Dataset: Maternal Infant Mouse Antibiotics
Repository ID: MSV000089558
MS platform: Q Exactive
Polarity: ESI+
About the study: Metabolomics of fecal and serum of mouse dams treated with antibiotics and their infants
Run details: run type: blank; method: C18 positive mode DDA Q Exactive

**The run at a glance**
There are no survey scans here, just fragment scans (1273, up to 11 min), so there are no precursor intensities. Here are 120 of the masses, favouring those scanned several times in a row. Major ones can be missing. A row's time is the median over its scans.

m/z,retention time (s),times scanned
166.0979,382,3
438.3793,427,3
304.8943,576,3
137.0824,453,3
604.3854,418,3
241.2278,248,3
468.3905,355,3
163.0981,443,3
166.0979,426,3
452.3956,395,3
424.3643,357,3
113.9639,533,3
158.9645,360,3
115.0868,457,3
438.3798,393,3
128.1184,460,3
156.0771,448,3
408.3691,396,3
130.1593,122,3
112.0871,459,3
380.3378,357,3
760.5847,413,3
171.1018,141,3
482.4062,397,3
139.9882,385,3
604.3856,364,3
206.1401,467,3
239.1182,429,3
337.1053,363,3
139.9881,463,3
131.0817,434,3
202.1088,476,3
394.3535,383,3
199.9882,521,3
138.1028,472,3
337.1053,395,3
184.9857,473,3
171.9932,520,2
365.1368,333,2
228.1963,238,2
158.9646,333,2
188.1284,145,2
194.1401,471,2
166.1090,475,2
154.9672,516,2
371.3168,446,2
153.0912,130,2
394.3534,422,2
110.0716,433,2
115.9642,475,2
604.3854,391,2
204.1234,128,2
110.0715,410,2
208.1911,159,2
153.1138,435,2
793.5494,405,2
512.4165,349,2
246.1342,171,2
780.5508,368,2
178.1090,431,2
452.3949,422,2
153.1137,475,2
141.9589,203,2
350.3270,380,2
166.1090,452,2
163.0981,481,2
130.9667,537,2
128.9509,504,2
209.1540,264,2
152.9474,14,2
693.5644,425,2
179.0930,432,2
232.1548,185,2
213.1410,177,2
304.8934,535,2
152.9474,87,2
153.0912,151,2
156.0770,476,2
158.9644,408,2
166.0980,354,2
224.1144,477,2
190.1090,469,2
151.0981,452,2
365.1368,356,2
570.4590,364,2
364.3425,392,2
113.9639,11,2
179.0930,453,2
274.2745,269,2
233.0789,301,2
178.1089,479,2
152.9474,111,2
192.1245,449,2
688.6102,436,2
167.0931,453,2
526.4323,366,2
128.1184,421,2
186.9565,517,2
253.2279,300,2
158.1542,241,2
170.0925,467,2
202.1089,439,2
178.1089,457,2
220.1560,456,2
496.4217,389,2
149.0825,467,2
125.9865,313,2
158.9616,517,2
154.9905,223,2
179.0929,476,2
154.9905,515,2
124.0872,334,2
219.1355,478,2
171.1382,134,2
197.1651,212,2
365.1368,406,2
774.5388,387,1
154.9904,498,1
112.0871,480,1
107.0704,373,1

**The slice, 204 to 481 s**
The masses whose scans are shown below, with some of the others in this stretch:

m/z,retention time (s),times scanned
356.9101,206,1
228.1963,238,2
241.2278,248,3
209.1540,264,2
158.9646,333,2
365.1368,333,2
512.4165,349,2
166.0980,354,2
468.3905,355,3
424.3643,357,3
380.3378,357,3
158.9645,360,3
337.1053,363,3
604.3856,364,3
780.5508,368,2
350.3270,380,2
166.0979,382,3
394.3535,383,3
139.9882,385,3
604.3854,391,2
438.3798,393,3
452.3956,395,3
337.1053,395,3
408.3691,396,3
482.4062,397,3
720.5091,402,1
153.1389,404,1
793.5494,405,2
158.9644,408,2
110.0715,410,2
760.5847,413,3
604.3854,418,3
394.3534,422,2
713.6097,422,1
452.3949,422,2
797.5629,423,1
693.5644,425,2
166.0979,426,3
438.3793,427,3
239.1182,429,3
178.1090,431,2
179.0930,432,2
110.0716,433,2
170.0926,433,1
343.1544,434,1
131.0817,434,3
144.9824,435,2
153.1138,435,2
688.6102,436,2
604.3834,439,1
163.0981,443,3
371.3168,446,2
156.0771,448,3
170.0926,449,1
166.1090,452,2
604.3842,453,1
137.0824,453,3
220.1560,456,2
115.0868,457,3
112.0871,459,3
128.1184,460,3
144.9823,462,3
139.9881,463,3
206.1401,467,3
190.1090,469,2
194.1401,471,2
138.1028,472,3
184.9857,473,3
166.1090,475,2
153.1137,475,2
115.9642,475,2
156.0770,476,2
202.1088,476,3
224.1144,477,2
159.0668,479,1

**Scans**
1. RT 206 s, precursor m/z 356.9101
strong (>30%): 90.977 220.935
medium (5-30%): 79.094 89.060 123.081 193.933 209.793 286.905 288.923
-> Fragments with one fitting formula: 123.081 C8H11O+, 89.060 C4H9O2+. Formula: undetermined. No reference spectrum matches.

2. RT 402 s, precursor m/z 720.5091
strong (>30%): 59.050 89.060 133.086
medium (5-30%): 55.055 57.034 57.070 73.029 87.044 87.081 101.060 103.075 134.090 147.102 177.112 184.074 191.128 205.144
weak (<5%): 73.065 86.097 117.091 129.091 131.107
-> Fragments with one fitting formula: 147.102 C7H15O3+, 133.086 C6H13O3+, 103.075 C5H11O2+, 101.060 C5H9O2+, 89.060 C4H9O2+, 87.081 C5H11O+, 87.044 C4H7O2+, 73.029 C3H5O2+, 59.050 C3H7O+, 57.070 C4H9+, 57.034 C3H5O+, 55.055 C4H7+. Formula: undetermined. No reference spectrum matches.

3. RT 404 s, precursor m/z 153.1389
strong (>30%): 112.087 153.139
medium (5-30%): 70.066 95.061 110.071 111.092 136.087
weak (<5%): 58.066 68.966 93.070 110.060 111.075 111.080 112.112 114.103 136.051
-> Ion formula C9H17N2+; adduct and structure open. A better scan would help confirm this.

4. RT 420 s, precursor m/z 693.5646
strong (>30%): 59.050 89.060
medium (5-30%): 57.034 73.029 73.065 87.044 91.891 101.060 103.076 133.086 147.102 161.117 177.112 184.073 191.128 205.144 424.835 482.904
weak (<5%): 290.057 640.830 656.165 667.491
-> Fragments with one fitting formula: 161.117 C8H17O3+, 147.102 C7H15O3+, 133.086 C6H13O3+, 103.076 C5H11O2+, 101.060 C5H9O2+, 89.060 C4H9O2+, 87.044 C4H7O2+, 73.065 C4H9O+, 73.029 C3H5O2+, 59.050 C3H7O+, 57.034 C3H5O+. Formula: undetermined. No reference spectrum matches.

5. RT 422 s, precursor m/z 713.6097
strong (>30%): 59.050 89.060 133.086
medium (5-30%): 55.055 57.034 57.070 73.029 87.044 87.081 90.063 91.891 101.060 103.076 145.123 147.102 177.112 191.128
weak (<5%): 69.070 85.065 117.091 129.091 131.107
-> Fragments with one fitting formula: 147.102 C7H15O3+, 145.123 C8H17O2+, 133.086 C6H13O3+, 103.076 C5H11O2+, 101.060 C5H9O2+, 89.060 C4H9O2+, 87.081 C5H11O+, 87.044 C4H7O2+, 73.029 C3H5O2+, 59.050 C3H7O+, 57.070 C4H9+, 57.034 C3H5O+, 55.055 C4H7+. Formula: undetermined. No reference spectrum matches.

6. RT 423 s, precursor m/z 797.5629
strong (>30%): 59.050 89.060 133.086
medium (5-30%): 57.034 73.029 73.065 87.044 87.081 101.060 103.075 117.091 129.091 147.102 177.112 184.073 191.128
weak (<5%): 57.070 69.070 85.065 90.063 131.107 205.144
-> Fragments with one fitting formula: 147.102 C7H15O3+, 133.086 C6H13O3+, 129.091 C7H13O2+, 117.091 C6H13O2+, 103.075 C5H11O2+, 101.060 C5H9O2+, 89.060 C4H9O2+, 87.081 C5H11O+, 87.044 C4H7O2+, 73.065 C4H9O+, 73.029 C3H5O2+, 59.050 C3H7O+, 57.034 C3H5O+. Formula: undetermined. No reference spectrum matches.

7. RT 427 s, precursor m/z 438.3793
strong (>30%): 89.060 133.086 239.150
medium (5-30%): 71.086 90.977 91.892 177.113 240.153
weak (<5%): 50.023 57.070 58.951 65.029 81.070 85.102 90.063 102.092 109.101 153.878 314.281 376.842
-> Likely formula C23H48O6 ([M+NH4]+, ion C23H52NO6+).
Annotated peaks: 239.150 C10H23O6+ | 109.101 C8H13+ | 71.086 C5H11+
Possible structures for C23H48O6 [M+NH4]+ (probability): 2-[2-[2-[2-(2-tridecoxyethoxy)ethoxy]ethoxy]ethoxy]ethanol, CCCCCCCCCCCCCOCCOCCOCCOCCOCCO 13% | CCCCCCCCCCCC(C)OCCOCCOCCOCCOCCO (in silico) 8% | CCCCCCCC(CCCCC)OCCOCCOCCOCCOCCO 3% | not listed 76%

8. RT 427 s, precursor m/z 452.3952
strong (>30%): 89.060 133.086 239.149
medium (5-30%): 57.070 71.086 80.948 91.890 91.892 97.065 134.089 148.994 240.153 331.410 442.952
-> Likely CCCCCCCCCCCCCCOCCOCCOCCOCCOCCO or a close isomer (C24H50O6, [M+NH4]+).
Annotated peaks: 239.149 C10H23O6+ | 97.065 C6H9O+ | 71.086 C5H11+ | 57.070 C4H9+

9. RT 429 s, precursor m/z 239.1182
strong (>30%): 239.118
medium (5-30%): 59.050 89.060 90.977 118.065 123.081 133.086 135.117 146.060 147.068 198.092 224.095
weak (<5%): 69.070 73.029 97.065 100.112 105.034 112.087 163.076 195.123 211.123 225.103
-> Best ion formula, uncertain: C15H15N2O+. A better scan would help confirm this.
Annotated peaks: 239.118 C15H15N2O+ (precursor) | 225.103 C14H13N2O+ (CH2 lost) | 224.095 C14H12N2O+• | 211.123 C14H15N2+ (CO lost) | 198.092 C13H12NO+ (C2H3N lost) | 147.068 C9H9NO+• | 146.060 C9H8NO+ (C6H7N lost) | 123.081 C8H11O+ | 118.065 C8H8N+ | 105.034 C7H5O+ | 97.065 C6H9O+ | 69.070 C5H9+ | 59.050 C3H7O+

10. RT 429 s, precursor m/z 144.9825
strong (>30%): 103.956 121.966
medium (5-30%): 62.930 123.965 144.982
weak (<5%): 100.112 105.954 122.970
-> Reads as inorganic or metal-containing ion.

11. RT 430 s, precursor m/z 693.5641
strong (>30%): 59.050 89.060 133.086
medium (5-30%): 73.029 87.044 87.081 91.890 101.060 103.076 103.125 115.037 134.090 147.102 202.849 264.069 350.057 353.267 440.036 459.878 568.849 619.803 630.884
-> Likely formula C40H78O7 ([M+Na]+, ion C40H78NaO7+). This ion alone may not settle the call.
Annotated peaks: 353.267 C19H38NaO4+ | 147.102 C7H15O3+ | 115.037 C3H8NaO3+ | 103.076 C5H11O2+ | 101.060 C5H9O2+ | 87.081 C5H11O+ | 87.044 C4H7O2+ | 73.029 C3H5O2+ | 59.050 C3H7O+

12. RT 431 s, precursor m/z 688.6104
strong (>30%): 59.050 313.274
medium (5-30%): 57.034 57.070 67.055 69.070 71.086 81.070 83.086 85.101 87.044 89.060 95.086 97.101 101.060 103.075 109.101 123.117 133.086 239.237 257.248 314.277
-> Likely formula C40H78O7 ([M+NH4]+, ion C40H82NO7+).
Annotated peaks: 313.274 C19H37O3+ | 257.248 C16H33O2+ | 239.237 C16H31O+ | 123.117 C9H15+ | 109.101 C8H13+ | 103.075 C5H11O2+ | 101.060 C5H9O2+ | 97.101 C7H13+ | 95.086 C7H11+ | 87.044 C4H7O2+ | 85.101 C6H13+ | 83.086 C6H11+ | 81.070 C6H9+ | 71.086 C5H11+ | 69.070 C5H9+ | 67.055 C5H7+ | 59.050 C3H7O+ | 57.070 C4H9+ | 57.034 C3H5O+
Possible structures for C40H78O7 [M+NH4]+ (probability): CCCCCCCCCCCCCCCCCC(=O)OCC(O)COCC(O)COC(=O)CCCCCCCCCCCCCCC (in silico) 6% | CCCCCCCCCCCCCCCCCC(=O)OCC(COC(=O)CCCCCCCCCCCCCCC)OCC(O)CO 4% | CCCCCCCCCCCCCCCCCC(=O)OCC(CO)OC(CO)COC(=O)CCCCCCCCCCCCCCC 4% | not listed 86%

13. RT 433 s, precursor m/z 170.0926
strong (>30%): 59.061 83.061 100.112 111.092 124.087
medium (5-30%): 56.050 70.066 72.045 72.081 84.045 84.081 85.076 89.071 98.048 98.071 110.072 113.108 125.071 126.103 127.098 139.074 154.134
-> Likely formula C7H11N3O2 ([M+H]+, ion C7H12N3O2+).
Annotated peaks: 139.074 C6H9N3O+• | 126.103 C6H12N3+ (CO2 lost) | 125.071 C6H9N2O+ (CH3NO lost) | 124.087 C6H10N3+ (CH2O2 lost) | 111.092 C6H11N2+ (CHNO2 lost) | 110.072 C5H8N3+ (C2H4O2 lost) | 98.071 C4H8N3+ (C3H4O2 lost) | 89.071 C3H9N2O+ (C4H3NO lost) | 85.076 C4H9N2+ (C3H3NO2 lost) | 84.081 C5H10N+ (C2H2N2O2 lost) | 84.045 C4H6NO+ (C3H6N2O lost) | 83.061 C4H7N2+ (C3H5NO2 lost) | 72.081 C4H10N+ (C3H2N2O2 lost) | 72.045 C3H6NO+ (C4H6N2O lost) | 70.066 C4H8N+ | 59.061 C2H7N2+ | 56.050 C3H6N+
Possible structures (probability): 1-Methyl-L-histidine, Cn1cnc(CC(N)C(=O)O)c1 as [M+H]+ 6% | 3-methylhistidine, C[n+]1c[nH]cc1CC(N)C(=O)O as [M+H]+ 6% | 2-(1H-imidazol-5-ylmethylamino)propanoic acid, CC(NCc1cnc[nH]1)C(=O)O as [M+H]+ 4% | not listed 84%

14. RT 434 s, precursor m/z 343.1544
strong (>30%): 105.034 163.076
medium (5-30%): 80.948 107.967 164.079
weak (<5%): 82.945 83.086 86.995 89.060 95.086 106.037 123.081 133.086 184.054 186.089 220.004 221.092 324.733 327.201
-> [M+H]+ of C20H22O5; best candidate, uncertain: Di(propylene glycol) dibenzoate, CC(COCC(C)OC(=O)c1ccccc1)OC(=O)c1ccccc1.
Annotated peaks: 163.076 C10H11O2+ | 105.034 C7H5O+
Possible structures for C20H22O5 [M+H]+ (probability): Di(propylene glycol) dibenzoate, CC(COCC(C)OC(=O)c1ccccc1)OC(=O)c1ccccc1 59% | 2-(2-benzoyloxypropoxy)propyl benzoate, CC(COC(=O)c1ccccc1)OCC(C)OC(=O)c1ccccc1 11% | 3-(3-benzoyloxypropoxy)propyl benzoate, O=C(OCCCOCCCOC(=O)c1ccccc1)c1ccccc1 10% | 2-(1-benzoyloxypropan-2-yloxy)propyl benzoate, CC(COC(=O)c1ccccc1)OC(C)COC(=O)c1ccccc1 9% | not listed 11%

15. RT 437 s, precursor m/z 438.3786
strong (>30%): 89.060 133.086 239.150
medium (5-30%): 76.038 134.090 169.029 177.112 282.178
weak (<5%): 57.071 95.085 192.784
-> Likely formula C23H48O6 ([M+NH4]+, ion C23H52NO6+).
Annotated peaks: 239.150 C10H23O6+ | 95.085 C7H11+ | 57.071 C4H9+
Possible structures for C23H48O6 [M+NH4]+ (probability): 2-[2-[2-[2-(2-tridecoxyethoxy)ethoxy]ethoxy]ethoxy]ethanol, CCCCCCCCCCCCCOCCOCCOCCOCCOCCO 13% | CCCCCCCCCCCC(C)OCCOCCOCCOCCOCCO (in silico) 8% | CCCCCCCC(CCCCC)OCCOCCOCCOCCOCCO 3% | not listed 76%

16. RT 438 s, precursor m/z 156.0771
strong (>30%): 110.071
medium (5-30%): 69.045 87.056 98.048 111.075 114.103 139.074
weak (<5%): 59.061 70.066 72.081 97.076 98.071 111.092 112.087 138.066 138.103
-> [M+H]+ of C6H9N3O2; best candidate, uncertain: histidine, NC(Cc1c[nH]cn1)C(=O)O.
Annotated peaks: 110.071 C5H8N3+ (CH2O2 lost) | 97.076 C5H9N2+ (CHNO2 lost) | 87.056 C3H7N2O+ (C3H3NO lost) | 69.045 C3H5N2+ (C3H5NO2 lost)
Possible structures for C6H9N3O2 [M+H]+ (probability): histidine, NC(Cc1c[nH]cn1)C(=O)O 62% | not listed 38%

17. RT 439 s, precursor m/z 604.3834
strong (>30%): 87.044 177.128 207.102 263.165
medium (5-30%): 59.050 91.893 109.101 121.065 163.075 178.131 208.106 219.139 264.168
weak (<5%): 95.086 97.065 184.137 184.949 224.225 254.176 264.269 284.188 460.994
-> Likely Cc1cc(CCC(=O)OCCOCCOCCOC(=O)CCc2cc(C)c(O)c(C(C)(C)C)c2)cc(C(C)(C)C)c1O (C34H50O8, [M+NH4]+).
Annotated peaks: 264.269 C18H34N+ | 263.165 C16H23O3+ | 219.139 C14H19O2+ | 207.102 C12H15O3+ | 177.128 C12H17O+ | 163.075 C10H11O2+ | 121.065 C8H9O+ | 109.101 C8H13+ | 97.065 C6H9O+ | 95.086 C7H11+ | 87.044 C4H7O2+ | 59.050 C3H7O+
Possible structures for C34H50O8 [M+NH4]+ (probability): Cc1cc(CCC(=O)OCCOCCOCCOC(=O)CCc2cc(C)c(O)c(C(C)(C)C)c2)cc(C(C)(C)C)c1O 84% | not listed 16%

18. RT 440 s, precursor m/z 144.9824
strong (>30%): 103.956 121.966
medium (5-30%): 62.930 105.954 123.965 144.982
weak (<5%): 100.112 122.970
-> Reads as inorganic or metal-containing ion.

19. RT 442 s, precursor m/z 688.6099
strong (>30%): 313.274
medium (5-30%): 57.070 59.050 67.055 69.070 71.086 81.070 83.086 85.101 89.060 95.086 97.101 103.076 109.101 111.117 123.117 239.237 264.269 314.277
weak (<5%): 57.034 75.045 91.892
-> Likely formula C40H78O7 ([M+NH4]+, ion C40H82NO7+). Likely class: Glycerolipids.
Annotated peaks: 313.274 C19H37O3+ | 264.269 C18H34N+ | 239.237 C16H31O+ | 123.117 C9H15+ | 111.117 C8H15+ | 109.101 C8H13+ | 103.076 C5H11O2+ | 97.101 C7H13+ | 95.086 C7H11+ | 85.101 C6H13+ | 83.086 C6H11+ | 81.070 C6H9+ | 71.086 C5H11+ | 69.070 C5H9+ | 67.055 C5H7+ | 59.050 C3H7O+ | 57.070 C4H9+ | 57.034 C3H5O+
Possible structures for C40H78O7 [M+NH4]+ (probability): CCCCCCCCCCCCCCCCCC(=O)OCC(O)COCC(O)COC(=O)CCCCCCCCCCCCCCC (in silico) 6% | CCCCCCCCCCCCCCCCCC(=O)OCC(COC(=O)CCCCCCCCCCCCCCC)OCC(O)CO 4% | CCCCCCCCCCCCCCCCCC(=O)OCC(CO)OC(CO)COC(=O)CCCCCCCCCCCCCCC 4% | not listed 86%

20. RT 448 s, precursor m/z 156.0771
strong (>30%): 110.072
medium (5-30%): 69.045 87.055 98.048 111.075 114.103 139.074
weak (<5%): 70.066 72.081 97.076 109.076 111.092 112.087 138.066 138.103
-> Likely histidine, NC(Cc1c[nH]cn1)C(=O)O (C6H9N3O2, [M+H]+).
Annotated peaks: 139.074 C6H9N3O+• | 138.066 C6H8N3O+ (H2O lost) | 110.072 C5H8N3+ histidine immonium | 97.076 C5H9N2+ (CHNO2 lost) | 87.055 C3H7N2O+ (C3H3NO lost) | 69.045 C3H5N2+ (C3H5NO2 lost)
Possible structures for C6H9N3O2 [M+H]+ (probability): histidine, NC(Cc1c[nH]cn1)C(=O)O 78% | not listed 22%

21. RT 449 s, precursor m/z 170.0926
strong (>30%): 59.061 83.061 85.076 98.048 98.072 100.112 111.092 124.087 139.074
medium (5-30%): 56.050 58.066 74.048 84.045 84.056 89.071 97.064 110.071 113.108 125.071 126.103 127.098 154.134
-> Likely formula C7H11N3O2 ([M+H]+, ion C7H12N3O2+).
Annotated peaks: 139.074 C6H9N3O+• | 126.103 C6H12N3+ (CO2 lost) | 125.071 C6H9N2O+ (CH3NO lost) | 124.087 C6H10N3+ (CH2O2 lost) | 111.092 C6H11N2+ (CHNO2 lost) | 110.071 C5H8N3+ (C2H4O2 lost) | 98.072 C4H8N3+ (C3H4O2 lost) | 89.071 C3H9N2O+ (C4H3NO lost) | 85.076 C4H9N2+ (C3H3NO2 lost) | 84.056 C3H6N3+ (C4H6O2 lost) | 84.045 C4H6NO+ (C3H6N2O lost) | 83.061 C4H7N2+ (C3H5NO2 lost) | 59.061 C2H7N2+ | 58.066 C3H8N+ | 56.050 C3H6N+

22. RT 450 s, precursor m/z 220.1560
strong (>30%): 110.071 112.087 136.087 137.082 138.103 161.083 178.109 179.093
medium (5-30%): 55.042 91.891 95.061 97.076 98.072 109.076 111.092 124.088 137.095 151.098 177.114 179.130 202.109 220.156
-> Best ion formula, uncertain: C11H18N5+.
Annotated peaks: 220.156 C11H18N5+ (precursor) | 179.130 C9H15N4+ (C2H3N lost) | 178.109 C8H12N5+ (C3H6 lost) | 161.083 C8H9N4+ (C3H9N lost) | 151.098 C7H11N4+ (C4H7N lost) | 138.103 C7H12N3+ (C4H6N2 lost) | 137.095 C7H11N3+• | 137.082 C6H9N4+ (C5H9N lost) | 136.087 C7H10N3+ (C4H8N2 lost) | 124.088 C6H10N3+ (C5H8N2 lost) | 112.087 C5H10N3+ | 111.092 C6H11N2+ | 110.071 C5H8N3+ | 109.076 C6H9N2+ | 98.072 C4H8N3+ | 97.076 C5H9N2+ | 95.061 C5H7N2+

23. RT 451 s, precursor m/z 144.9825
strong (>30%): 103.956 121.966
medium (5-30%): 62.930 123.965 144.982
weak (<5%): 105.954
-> Reads as inorganic or metal-containing ion.

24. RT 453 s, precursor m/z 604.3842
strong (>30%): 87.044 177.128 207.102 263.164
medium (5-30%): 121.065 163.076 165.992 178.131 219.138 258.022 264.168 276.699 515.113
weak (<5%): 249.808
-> Likely Cc1cc(CCC(=O)OCCOCCOCCOC(=O)CCc2cc(C)c(O)c(C(C)(C)C)c2)cc(C(C)(C)C)c1O (C34H50O8, [M+NH4]+). Likely class: Benzene and substituted derivatives.
Annotated peaks: 263.164 C16H23O3+ | 219.138 C14H19O2+ | 207.102 C12H15O3+ | 177.128 C12H17O+ | 163.076 C10H11O2+ | 121.065 C8H9O+ | 87.044 C4H7O2+
Possible structures for C34H50O8 [M+NH4]+ (probability): Cc1cc(CCC(=O)OCCOCCOCCOC(=O)CCc2cc(C)c(O)c(C(C)(C)C)c2)cc(C(C)(C)C)c1O 85% | not listed 15%

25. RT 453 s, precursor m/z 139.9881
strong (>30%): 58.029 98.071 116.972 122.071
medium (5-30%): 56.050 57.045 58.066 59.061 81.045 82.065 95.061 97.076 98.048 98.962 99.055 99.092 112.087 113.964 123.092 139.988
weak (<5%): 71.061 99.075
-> Formula: undetermined. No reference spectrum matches.

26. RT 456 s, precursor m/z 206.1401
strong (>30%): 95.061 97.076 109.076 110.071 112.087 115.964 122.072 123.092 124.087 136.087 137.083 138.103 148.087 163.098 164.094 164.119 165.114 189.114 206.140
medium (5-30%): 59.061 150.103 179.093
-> Best ion formula, uncertain: C10H16N5+.
Annotated peaks: 206.140 C10H16N5+ (precursor) | 189.114 C10H13N4+ (NH3 lost) | 165.114 C8H13N4+ (C2H3N lost) | 164.119 C9H14N3+ (CH2N2 lost) | 164.094 C7H10N5+ (C3H6 lost) | 163.098 C8H11N4+ (C2H5N lost) | 150.103 C8H12N3+ (C2H4N2 lost) | 148.087 C8H10N3+ (C2H6N2 lost) | 138.103 C7H12N3+ (C3H4N2 lost) | 137.083 C6H9N4+ (C4H7N lost) | 136.087 C7H10N3+ (C3H6N2 lost) | 124.087 C6H10N3+ (C4H6N2 lost) | 123.092 C7H11N2+ (C3H5N3 lost) | 122.072 C6H8N3+ (C4H8N2 lost) | 112.087 C5H10N3+ (C5H6N2 lost) | 110.071 C5H8N3+ (C5H8N2 lost) | 109.076 C6H9N2+ (C4H7N3 lost) | 97.076 C5H9N2+ | 95.061 C5H7N2+ | 59.061 C2H7N2+

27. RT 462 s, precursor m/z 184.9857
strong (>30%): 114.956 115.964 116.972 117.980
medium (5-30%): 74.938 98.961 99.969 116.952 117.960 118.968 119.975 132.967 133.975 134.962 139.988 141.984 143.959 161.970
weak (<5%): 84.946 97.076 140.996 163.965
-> Reads as inorganic or metal-containing ion.

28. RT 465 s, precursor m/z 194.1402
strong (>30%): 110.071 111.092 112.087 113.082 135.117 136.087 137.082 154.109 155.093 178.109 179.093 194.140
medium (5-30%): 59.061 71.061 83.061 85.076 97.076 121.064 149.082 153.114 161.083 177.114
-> Best ion formula, uncertain: C9H16N5+.
Annotated peaks: 194.140 C9H16N5+ (precursor) | 178.109 C8H12N5+ (CH4 lost) | 154.109 C6H12N5+ (C3H4 lost) | 153.114 C7H13N4+ (C2H3N lost) | 149.082 C7H9N4+ (C2H7N lost) | 137.082 C6H9N4+ (C3H7N lost) | 136.087 C7H10N3+ (C2H6N2 lost) | 121.064 C6H7N3+• | 113.082 C4H9N4+ (C5H7N lost) | 112.087 C5H10N3+ (C4H6N2 lost) | 111.092 C6H11N2+ (C3H5N3 lost) | 110.071 C5H8N3+ (C4H8N2 lost) | 97.076 C5H9N2+ (C4H7N3 lost) | 85.076 C4H9N2+ | 83.061 C4H7N2+ | 71.061 C3H7N2+ | 59.061 C2H7N2+

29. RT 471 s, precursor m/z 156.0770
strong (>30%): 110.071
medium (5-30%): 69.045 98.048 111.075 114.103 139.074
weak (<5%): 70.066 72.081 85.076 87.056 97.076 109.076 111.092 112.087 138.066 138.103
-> Likely histidine, NC(Cc1c[nH]cn1)C(=O)O (C6H9N3O2, [M+H]+).
Annotated peaks: 139.074 C6H9N3O+• | 138.066 C6H8N3O+ (H2O lost) | 110.071 C5H8N3+ histidine immonium | 97.076 C5H9N2+ (CHNO2 lost) | 87.056 C3H7N2O+ (C3H3NO lost) | 69.045 C3H5N2+ (C3H5NO2 lost)
Possible structures for C6H9N3O2 [M+H]+ (probability): histidine, NC(Cc1c[nH]cn1)C(=O)O 78% | not listed 22%

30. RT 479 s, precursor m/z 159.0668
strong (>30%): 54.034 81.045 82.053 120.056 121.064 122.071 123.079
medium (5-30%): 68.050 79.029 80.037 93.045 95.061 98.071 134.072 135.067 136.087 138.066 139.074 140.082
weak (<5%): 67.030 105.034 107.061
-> Ion formula C8H7N4+; adduct and structure open. This ion alone may not settle the call.

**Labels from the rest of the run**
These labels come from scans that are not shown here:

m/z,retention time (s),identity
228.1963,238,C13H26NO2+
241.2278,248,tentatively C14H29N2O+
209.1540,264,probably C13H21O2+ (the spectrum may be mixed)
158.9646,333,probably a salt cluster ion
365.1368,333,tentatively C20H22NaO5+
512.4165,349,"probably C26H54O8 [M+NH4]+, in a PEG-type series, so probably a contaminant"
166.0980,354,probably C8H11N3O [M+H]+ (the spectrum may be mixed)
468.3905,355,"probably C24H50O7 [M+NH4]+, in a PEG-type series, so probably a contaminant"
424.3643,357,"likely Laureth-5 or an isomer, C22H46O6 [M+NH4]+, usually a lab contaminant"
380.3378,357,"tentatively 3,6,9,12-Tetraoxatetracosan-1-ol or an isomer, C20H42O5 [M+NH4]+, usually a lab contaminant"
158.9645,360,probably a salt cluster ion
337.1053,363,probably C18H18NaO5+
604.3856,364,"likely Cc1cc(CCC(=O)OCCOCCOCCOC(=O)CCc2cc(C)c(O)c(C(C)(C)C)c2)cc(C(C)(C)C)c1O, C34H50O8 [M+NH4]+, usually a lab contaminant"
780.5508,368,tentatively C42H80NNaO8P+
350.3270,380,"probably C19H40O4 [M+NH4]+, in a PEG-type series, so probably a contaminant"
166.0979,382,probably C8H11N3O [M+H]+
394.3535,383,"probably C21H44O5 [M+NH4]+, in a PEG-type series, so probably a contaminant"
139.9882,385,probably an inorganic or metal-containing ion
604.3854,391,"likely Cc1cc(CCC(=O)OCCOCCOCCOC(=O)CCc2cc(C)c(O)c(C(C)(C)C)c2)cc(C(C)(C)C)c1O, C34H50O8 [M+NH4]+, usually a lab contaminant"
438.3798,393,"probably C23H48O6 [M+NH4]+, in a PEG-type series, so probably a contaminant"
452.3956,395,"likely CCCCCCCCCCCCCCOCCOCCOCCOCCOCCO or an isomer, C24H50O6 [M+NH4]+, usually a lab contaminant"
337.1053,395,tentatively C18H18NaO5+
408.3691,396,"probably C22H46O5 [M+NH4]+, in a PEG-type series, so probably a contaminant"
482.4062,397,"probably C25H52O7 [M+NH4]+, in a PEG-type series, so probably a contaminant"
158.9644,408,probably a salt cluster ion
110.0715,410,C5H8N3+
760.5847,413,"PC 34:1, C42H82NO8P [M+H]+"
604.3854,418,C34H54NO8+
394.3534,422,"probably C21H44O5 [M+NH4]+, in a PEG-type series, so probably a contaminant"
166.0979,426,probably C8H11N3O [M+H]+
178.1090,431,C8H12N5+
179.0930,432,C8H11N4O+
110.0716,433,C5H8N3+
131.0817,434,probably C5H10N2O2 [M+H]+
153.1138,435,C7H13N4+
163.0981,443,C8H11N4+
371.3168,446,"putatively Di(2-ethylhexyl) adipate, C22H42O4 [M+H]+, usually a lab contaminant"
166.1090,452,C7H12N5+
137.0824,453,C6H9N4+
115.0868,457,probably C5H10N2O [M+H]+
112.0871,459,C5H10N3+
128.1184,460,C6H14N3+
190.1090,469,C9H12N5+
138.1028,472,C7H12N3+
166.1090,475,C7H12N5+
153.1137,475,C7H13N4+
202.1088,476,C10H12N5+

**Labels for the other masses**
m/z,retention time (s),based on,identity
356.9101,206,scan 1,not assigned
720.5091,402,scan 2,not assigned
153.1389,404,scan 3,probably C9H17N2+
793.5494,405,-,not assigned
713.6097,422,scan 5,not assigned
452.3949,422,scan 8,"likely CCCCCCCCCCCCCCOCCOCCOCCOCCOCCO or an isomer, C24H50O6 [M+NH4]+, usually a lab contaminant"
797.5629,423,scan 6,not assigned
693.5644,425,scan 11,probably C40H78O7 [M+Na]+
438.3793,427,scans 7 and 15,"probably C23H48O6 [M+NH4]+, in a PEG-type series, so probably a contaminant"
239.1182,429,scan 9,tentatively C15H15N2O+
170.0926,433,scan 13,probably C7H11N3O2 [M+H]+
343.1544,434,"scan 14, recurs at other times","tentatively Di(propylene glycol) dibenzoate, C20H22O5 [M+H]+, usually a lab contaminant (perhaps background, or a peak's tail)"
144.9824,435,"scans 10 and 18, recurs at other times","probably an inorganic or metal-containing ion (perhaps background, or a peak's tail)"
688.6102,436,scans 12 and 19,probably C40H78O7 [M+NH4]+
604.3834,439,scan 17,"likely Cc1cc(CCC(=O)OCCOCCOCCOC(=O)CCc2cc(C)c(O)c(C(C)(C)C)c2)cc(C(C)(C)C)c1O, C34H50O8 [M+NH4]+, usually a lab contaminant"
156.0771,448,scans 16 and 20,"likely histidine, C6H9N3O2 [M+H]+"
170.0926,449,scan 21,probably C7H11N3O2 [M+H]+
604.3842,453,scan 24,"likely Cc1cc(CCC(=O)OCCOCCOCCOC(=O)CCc2cc(C)c(O)c(C(C)(C)C)c2)cc(C(C)(C)C)c1O, C34H50O8 [M+NH4]+, usually a lab contaminant"
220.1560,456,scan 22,tentatively C11H18N5+
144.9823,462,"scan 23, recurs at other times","probably an inorganic or metal-containing ion (perhaps background, or a peak's tail)"
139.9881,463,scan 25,not assigned
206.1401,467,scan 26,tentatively C10H16N5+
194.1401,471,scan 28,tentatively C9H16N5+
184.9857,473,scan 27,probably an inorganic or metal-containing ion
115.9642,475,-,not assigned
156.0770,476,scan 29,"likely histidine, C6H9N3O2 [M+H]+"
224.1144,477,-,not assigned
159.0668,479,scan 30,probably C8H7N4+